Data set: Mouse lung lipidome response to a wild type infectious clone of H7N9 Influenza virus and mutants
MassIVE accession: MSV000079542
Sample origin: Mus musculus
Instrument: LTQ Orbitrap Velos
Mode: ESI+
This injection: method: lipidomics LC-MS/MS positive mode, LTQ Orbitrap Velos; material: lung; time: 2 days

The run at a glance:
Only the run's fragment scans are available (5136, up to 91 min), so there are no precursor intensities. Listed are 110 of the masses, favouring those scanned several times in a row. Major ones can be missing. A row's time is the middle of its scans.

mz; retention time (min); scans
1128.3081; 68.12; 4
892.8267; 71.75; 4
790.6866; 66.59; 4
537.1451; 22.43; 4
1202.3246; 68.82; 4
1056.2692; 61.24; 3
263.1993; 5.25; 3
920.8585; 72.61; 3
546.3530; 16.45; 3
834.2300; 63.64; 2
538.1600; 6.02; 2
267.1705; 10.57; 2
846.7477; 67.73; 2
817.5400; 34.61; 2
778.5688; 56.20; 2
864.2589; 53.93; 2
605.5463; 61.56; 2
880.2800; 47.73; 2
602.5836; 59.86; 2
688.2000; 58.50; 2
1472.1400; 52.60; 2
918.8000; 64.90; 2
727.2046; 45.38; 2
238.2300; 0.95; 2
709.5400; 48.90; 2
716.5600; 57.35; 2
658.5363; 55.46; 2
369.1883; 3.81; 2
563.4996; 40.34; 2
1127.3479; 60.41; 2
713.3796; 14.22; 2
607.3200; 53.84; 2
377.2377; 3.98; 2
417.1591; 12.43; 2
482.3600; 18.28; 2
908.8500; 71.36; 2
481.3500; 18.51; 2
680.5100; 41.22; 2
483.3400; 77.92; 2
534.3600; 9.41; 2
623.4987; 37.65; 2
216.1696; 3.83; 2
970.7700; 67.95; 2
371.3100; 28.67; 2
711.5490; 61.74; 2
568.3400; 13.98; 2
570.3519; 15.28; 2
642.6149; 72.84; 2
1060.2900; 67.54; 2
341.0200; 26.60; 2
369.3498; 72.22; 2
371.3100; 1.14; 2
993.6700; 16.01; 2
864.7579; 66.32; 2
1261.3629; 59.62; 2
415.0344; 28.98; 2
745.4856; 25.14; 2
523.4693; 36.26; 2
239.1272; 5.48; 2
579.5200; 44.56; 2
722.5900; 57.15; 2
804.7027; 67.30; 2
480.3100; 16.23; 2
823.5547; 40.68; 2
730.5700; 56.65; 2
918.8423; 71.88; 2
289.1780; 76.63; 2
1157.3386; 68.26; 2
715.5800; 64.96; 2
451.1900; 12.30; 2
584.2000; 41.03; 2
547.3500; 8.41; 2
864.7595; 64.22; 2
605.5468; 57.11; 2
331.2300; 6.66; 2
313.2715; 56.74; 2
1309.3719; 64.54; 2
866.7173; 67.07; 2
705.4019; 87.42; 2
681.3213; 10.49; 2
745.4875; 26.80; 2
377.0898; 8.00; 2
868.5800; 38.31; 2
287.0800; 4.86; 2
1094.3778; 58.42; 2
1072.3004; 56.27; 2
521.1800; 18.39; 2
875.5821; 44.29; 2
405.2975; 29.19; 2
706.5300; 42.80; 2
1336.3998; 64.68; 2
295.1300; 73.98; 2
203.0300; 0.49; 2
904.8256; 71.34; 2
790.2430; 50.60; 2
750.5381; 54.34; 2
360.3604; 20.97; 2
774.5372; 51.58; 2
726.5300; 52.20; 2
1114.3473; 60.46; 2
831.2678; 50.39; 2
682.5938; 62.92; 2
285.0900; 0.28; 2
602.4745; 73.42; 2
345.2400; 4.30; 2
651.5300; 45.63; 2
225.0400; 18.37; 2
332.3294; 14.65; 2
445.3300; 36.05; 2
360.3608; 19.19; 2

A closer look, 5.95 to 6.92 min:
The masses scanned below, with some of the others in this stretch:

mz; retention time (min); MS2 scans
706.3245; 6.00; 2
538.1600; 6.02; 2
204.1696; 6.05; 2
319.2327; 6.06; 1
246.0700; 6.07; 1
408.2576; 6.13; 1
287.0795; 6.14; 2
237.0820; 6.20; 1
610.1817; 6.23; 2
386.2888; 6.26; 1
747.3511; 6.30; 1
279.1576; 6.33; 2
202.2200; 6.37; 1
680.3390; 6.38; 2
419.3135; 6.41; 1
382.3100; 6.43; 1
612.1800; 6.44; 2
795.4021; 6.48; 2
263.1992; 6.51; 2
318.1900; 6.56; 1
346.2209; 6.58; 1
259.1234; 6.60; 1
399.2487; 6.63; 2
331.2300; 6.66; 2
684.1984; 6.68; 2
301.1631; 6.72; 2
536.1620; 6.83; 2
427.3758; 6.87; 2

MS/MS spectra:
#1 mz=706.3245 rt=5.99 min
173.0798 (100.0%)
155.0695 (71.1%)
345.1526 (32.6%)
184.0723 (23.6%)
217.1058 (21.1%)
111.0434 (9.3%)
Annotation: Likely formula C32H48O16 ([M+NH4]+, ion C32H52NO16+). (p = 0.95).
Assigned peaks:
- 111.0434 C6H7O2+
- 155.0695 C8H11O3+
- 173.0798 C8H13O4+
- 217.1058 C10H17O5+
- 345.1526 C16H25O8+
Ranked candidates for C32H48O16 [M+NH4]+:
- 0.16 O=C1CCCCC(=O)OCCOC(=O)CCCCC(=O)OCCOC(=O)CCCCC(=O)OCCOC(=O)CCCCC(=O)OCCO1 (in silico)
- 0.03 CC1CC(=O)OC(C)CC(=O)OC(C)CC(=O)OC(C)CC(=O)OC(C)CC(=O)OC(C)CC(=O)OC(C)CC(=O)OC(C)CC(=O)O1
- 0.81 other

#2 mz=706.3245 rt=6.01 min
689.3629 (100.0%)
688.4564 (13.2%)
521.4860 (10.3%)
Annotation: Composition C32H52NO16+; not identified further. A better scan would help confirm this. Much of the strong signal is not assigned to this ion.

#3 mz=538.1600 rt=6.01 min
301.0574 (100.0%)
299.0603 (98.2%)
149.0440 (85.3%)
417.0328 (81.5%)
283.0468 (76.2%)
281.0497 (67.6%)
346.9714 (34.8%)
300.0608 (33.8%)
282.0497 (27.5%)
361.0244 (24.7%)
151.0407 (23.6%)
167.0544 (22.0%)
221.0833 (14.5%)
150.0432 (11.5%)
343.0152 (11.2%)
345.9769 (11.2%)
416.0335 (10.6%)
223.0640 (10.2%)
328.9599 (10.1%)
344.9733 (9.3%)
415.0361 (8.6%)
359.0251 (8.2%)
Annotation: Low-mass fragments fit 149.0440 C5H9O5+. Formula: undetermined. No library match.

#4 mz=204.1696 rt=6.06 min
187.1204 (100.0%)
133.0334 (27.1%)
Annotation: Composition C9H22N3O2+; not identified further. A better scan would help confirm this. Much of the strong signal is not assigned to this ion.

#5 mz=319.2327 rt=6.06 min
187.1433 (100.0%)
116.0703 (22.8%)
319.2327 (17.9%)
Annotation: Likely formula C14H30N4O4 ([M+H]+, ion C14H31N4O4+). (p = 0.86).
Assigned peaks:
- 116.0703 C5H10NO2+
- 187.1433 C9H19N2O2+ (loss of C5H12N2O2)
- 319.2327 C14H31N4O4+ precursor
Ranked candidates for C14H30N4O4 [M+H]+:
- 0.20 COC(=O)NCCCNCCCCNCCCNC(=O)OC (in silico)
- 0.80 other

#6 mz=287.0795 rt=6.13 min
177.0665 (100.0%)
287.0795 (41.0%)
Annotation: Tentative composition C9H21O6P2+. (p = 0.67).
Assigned peaks:
- 177.0665 C7H14O3P+ (loss of C2H7O3P)
- 287.0795 C9H21O6P2+ precursor
Ranked candidates for C9H20O6P2 [M+H]+:
- 0.47 CCC1(COP(C)(=O)OC)COP(C)(=O)OC1
- 0.53 other

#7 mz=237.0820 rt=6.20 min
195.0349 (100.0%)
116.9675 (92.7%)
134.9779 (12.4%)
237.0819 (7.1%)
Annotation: Likely inorganic or metal-containing ion. (p = 0.93)

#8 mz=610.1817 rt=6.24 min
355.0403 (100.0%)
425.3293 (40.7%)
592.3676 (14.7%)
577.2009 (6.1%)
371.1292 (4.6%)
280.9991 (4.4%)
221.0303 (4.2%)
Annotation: Likely siloxane background ion. A better scan would help confirm this. (p = 0.93)

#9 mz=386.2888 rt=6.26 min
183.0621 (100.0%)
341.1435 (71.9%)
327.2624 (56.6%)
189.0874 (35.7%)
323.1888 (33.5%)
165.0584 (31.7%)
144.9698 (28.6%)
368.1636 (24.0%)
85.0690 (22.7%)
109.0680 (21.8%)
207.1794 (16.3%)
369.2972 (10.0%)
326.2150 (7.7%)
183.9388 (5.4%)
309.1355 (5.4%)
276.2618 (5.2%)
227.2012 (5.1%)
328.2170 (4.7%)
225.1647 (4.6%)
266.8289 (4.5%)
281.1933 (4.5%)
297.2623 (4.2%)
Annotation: Tentative composition C21H40NO5+. A better scan would help confirm this. Much of the strong signal is not assigned to this ion.

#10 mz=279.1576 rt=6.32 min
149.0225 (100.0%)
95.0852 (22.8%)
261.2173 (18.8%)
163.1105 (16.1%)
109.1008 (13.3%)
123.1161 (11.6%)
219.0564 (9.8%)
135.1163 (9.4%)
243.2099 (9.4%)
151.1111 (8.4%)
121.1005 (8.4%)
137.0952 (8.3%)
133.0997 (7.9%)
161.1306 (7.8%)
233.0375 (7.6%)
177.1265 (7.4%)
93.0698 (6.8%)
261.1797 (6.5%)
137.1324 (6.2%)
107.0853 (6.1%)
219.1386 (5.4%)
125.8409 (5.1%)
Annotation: Likely formula C16H22O4 ([M+H]+, ion C16H23O4+). (p = 1.00).
Assigned peaks:
- 93.0698 C7H9+ (loss of C9H14O4)
- 95.0852 C7H11+ (loss of C9H12O4)
- 107.0853 C8H11+ (loss of C8H12O4)
- 109.1008 C8H13+ (loss of C8H10O4)
- 121.1005 C9H13+ (loss of C7H10O4)
- 123.1161 C9H15+ (loss of C7H8O4)
- 133.0997 C10H13+ (loss of C6H10O4)
- 135.1163 C10H15+ (loss of C6H8O4)
- 137.0952 C9H13O+ (loss of C7H10O3)
- 137.1324 C10H17+ (loss of C6H6O4)
- 149.0225 C8H5O3+ (loss of C8H18O)
- 151.1111 C10H15O+ (loss of C6H8O3)
- 163.1105 C11H15O+ (loss of C5H8O3)
- 177.1265 C12H17O+ (loss of C4H6O3)
Ranked candidates for C16H22O4 [M+H]+:
- 0.12 Dibutyl phthalate, CCCCOC(=O)c1ccccc1C(=O)OCCCC
- 0.88 other

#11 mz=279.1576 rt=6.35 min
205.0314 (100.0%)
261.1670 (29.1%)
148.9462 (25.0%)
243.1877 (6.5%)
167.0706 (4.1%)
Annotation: Composition C16H23O4+; not identified further. A better scan would help confirm this. Much of the strong signal is not assigned to this ion.

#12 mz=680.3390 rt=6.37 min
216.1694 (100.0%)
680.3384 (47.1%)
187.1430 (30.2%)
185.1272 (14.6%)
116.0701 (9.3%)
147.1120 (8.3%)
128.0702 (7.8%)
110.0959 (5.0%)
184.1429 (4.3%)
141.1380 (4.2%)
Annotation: Low-mass fragments fit 147.1120 C6H15N2O2+, 128.0702 C6H10NO2+, 116.0701 C5H10NO2+, 110.0959 C7H12N+. Formula: undetermined. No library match.

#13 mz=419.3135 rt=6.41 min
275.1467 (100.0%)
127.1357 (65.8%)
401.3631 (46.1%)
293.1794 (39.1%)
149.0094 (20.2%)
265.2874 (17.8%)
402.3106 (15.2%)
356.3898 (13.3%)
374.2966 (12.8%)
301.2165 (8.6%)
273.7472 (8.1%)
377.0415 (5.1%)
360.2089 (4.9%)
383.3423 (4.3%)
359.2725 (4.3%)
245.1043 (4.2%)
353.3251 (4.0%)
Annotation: Tentative composition C26H43O4+. A better scan would help confirm this. Much of the strong signal is not assigned to this ion.

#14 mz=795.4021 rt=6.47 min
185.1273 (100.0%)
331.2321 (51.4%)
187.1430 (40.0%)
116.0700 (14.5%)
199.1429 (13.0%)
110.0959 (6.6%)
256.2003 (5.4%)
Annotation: Low-mass fragments fit 116.0700 C5H10NO2+, 110.0959 C7H12N+. Formula: undetermined. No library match.

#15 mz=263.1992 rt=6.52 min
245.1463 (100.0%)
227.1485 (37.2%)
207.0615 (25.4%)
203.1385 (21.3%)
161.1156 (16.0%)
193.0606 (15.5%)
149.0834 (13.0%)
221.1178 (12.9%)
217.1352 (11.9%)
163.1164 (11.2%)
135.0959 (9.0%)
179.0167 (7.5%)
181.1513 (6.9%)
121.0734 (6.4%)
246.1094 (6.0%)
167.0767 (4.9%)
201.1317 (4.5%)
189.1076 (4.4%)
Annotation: Composition C17H27O2+; not identified further. A better scan would help confirm this. Much of the strong signal is not assigned to this ion.

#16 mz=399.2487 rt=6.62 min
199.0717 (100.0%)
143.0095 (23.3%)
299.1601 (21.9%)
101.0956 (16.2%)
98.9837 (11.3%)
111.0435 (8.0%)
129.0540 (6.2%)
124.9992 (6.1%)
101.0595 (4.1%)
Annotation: Level 3: C18H39O7P | [M+H]+ | Tri(butoxyethyl)phosphate or isomer | CCCCOCCOP(=O)(OCCOCCCC)OCCOCCCC.
Assigned peaks:
- 98.9837 H4O4P+
- 101.0956 C6H13O+
- 124.9992 C2H6O4P+
- 143.0095 C2H8O5P+
- 199.0717 C6H16O5P+
- 299.1601 C12H28O6P+ (loss of C6H12O)

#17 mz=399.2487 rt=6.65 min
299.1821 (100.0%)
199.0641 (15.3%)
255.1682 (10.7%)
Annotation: Composition C18H40O7P+; not identified further. A better scan would help confirm this. Much of the strong signal is not assigned to this ion.

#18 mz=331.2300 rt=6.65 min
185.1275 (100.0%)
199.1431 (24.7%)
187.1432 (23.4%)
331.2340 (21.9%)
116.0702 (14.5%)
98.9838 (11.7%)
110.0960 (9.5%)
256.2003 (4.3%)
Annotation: Low-mass fragments fit 116.0702 C5H10NO2+, 110.0960 C7H12N+. Formula: undetermined. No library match.

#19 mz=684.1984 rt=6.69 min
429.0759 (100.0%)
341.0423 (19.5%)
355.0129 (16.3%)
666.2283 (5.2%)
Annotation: Likely siloxane background ion. A better scan would help confirm this. (p = 0.93)

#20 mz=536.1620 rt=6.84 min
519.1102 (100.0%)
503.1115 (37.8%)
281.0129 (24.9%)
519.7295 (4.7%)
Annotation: Likely siloxane background ion. A better scan would help confirm this. (p = 0.93)

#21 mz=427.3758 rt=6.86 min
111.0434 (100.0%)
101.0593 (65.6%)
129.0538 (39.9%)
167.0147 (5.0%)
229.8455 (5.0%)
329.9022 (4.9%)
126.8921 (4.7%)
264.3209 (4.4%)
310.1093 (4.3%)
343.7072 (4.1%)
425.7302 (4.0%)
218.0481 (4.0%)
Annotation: Likely formula C26H50O4 ([M+H]+, ion C26H51O4+). (p = 0.98).
Assigned peaks:
- 101.0593 C5H9O2+
- 111.0434 C6H7O2+
- 129.0538 C6H9O3+
Ranked candidates for C26H50O4 [M+H]+:
- 0.21 bis(8-methylnonyl) hexanedioate, CC(C)CCCCCCCOC(=O)CCCCC(=O)OCCCCCCCC(C)C
- 0.08 didecyl hexanedioate, CCCCCCCCCCOC(=O)CCCCC(=O)OCCCCCCCCCC
- 0.03 bis(5-methyl-2-propan-2-ylhexyl) hexanedioate, CC(C)CCC(COC(=O)CCCCC(=O)OCC(CCC(C)C)C(C)C)C(C)C
- 0.68 other

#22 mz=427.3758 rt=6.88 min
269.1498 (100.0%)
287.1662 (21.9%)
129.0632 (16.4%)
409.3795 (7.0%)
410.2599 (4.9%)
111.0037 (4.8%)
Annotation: Composition C26H51O4+; not identified further. A better scan would help confirm this. Much of the strong signal is not assigned to this ion.

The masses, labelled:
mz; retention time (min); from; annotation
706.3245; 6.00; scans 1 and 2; probably C32H48O16 [M+NH4]+
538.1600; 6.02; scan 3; unassigned
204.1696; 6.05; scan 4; probably C9H22N3O2+ (the spectrum may be mixed)
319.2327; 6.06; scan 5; probably C14H30N4O4 [M+H]+
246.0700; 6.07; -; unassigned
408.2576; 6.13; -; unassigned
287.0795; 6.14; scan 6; tentatively C9H21O6P2+
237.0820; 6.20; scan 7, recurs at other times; probably an inorganic or metal-containing ion (perhaps background, or a peak's tail)
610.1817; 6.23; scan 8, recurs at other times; probably a siloxane background ion (perhaps background, or a peak's tail)
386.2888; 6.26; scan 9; tentatively C21H40NO5+ (the spectrum may be mixed)
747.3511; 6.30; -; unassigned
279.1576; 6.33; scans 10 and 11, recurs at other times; probably C16H22O4 [M+H]+ (perhaps background, or a peak's tail)
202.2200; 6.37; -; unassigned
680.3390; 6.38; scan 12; unassigned
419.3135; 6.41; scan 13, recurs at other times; tentatively C26H43O4+ (the spectrum may be mixed) (perhaps background, or a peak's tail)
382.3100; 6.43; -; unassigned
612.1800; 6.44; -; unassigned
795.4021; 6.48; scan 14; unassigned
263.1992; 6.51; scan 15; probably C17H27O2+ (the spectrum may be mixed)
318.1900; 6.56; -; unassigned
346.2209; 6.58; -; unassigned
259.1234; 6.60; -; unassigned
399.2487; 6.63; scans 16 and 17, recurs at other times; tentatively Tri(butoxyethyl)phosphate or an isomer, C18H39O7P [M+H]+, usually a lab contaminant (perhaps background, or a peak's tail)
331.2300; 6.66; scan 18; unassigned
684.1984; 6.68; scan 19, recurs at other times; probably a siloxane background ion (perhaps background, or a peak's tail)
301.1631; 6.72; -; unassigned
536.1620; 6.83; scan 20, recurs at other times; probably a siloxane background ion (perhaps background, or a peak's tail)
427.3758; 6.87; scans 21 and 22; probably C26H50O4 [M+H]+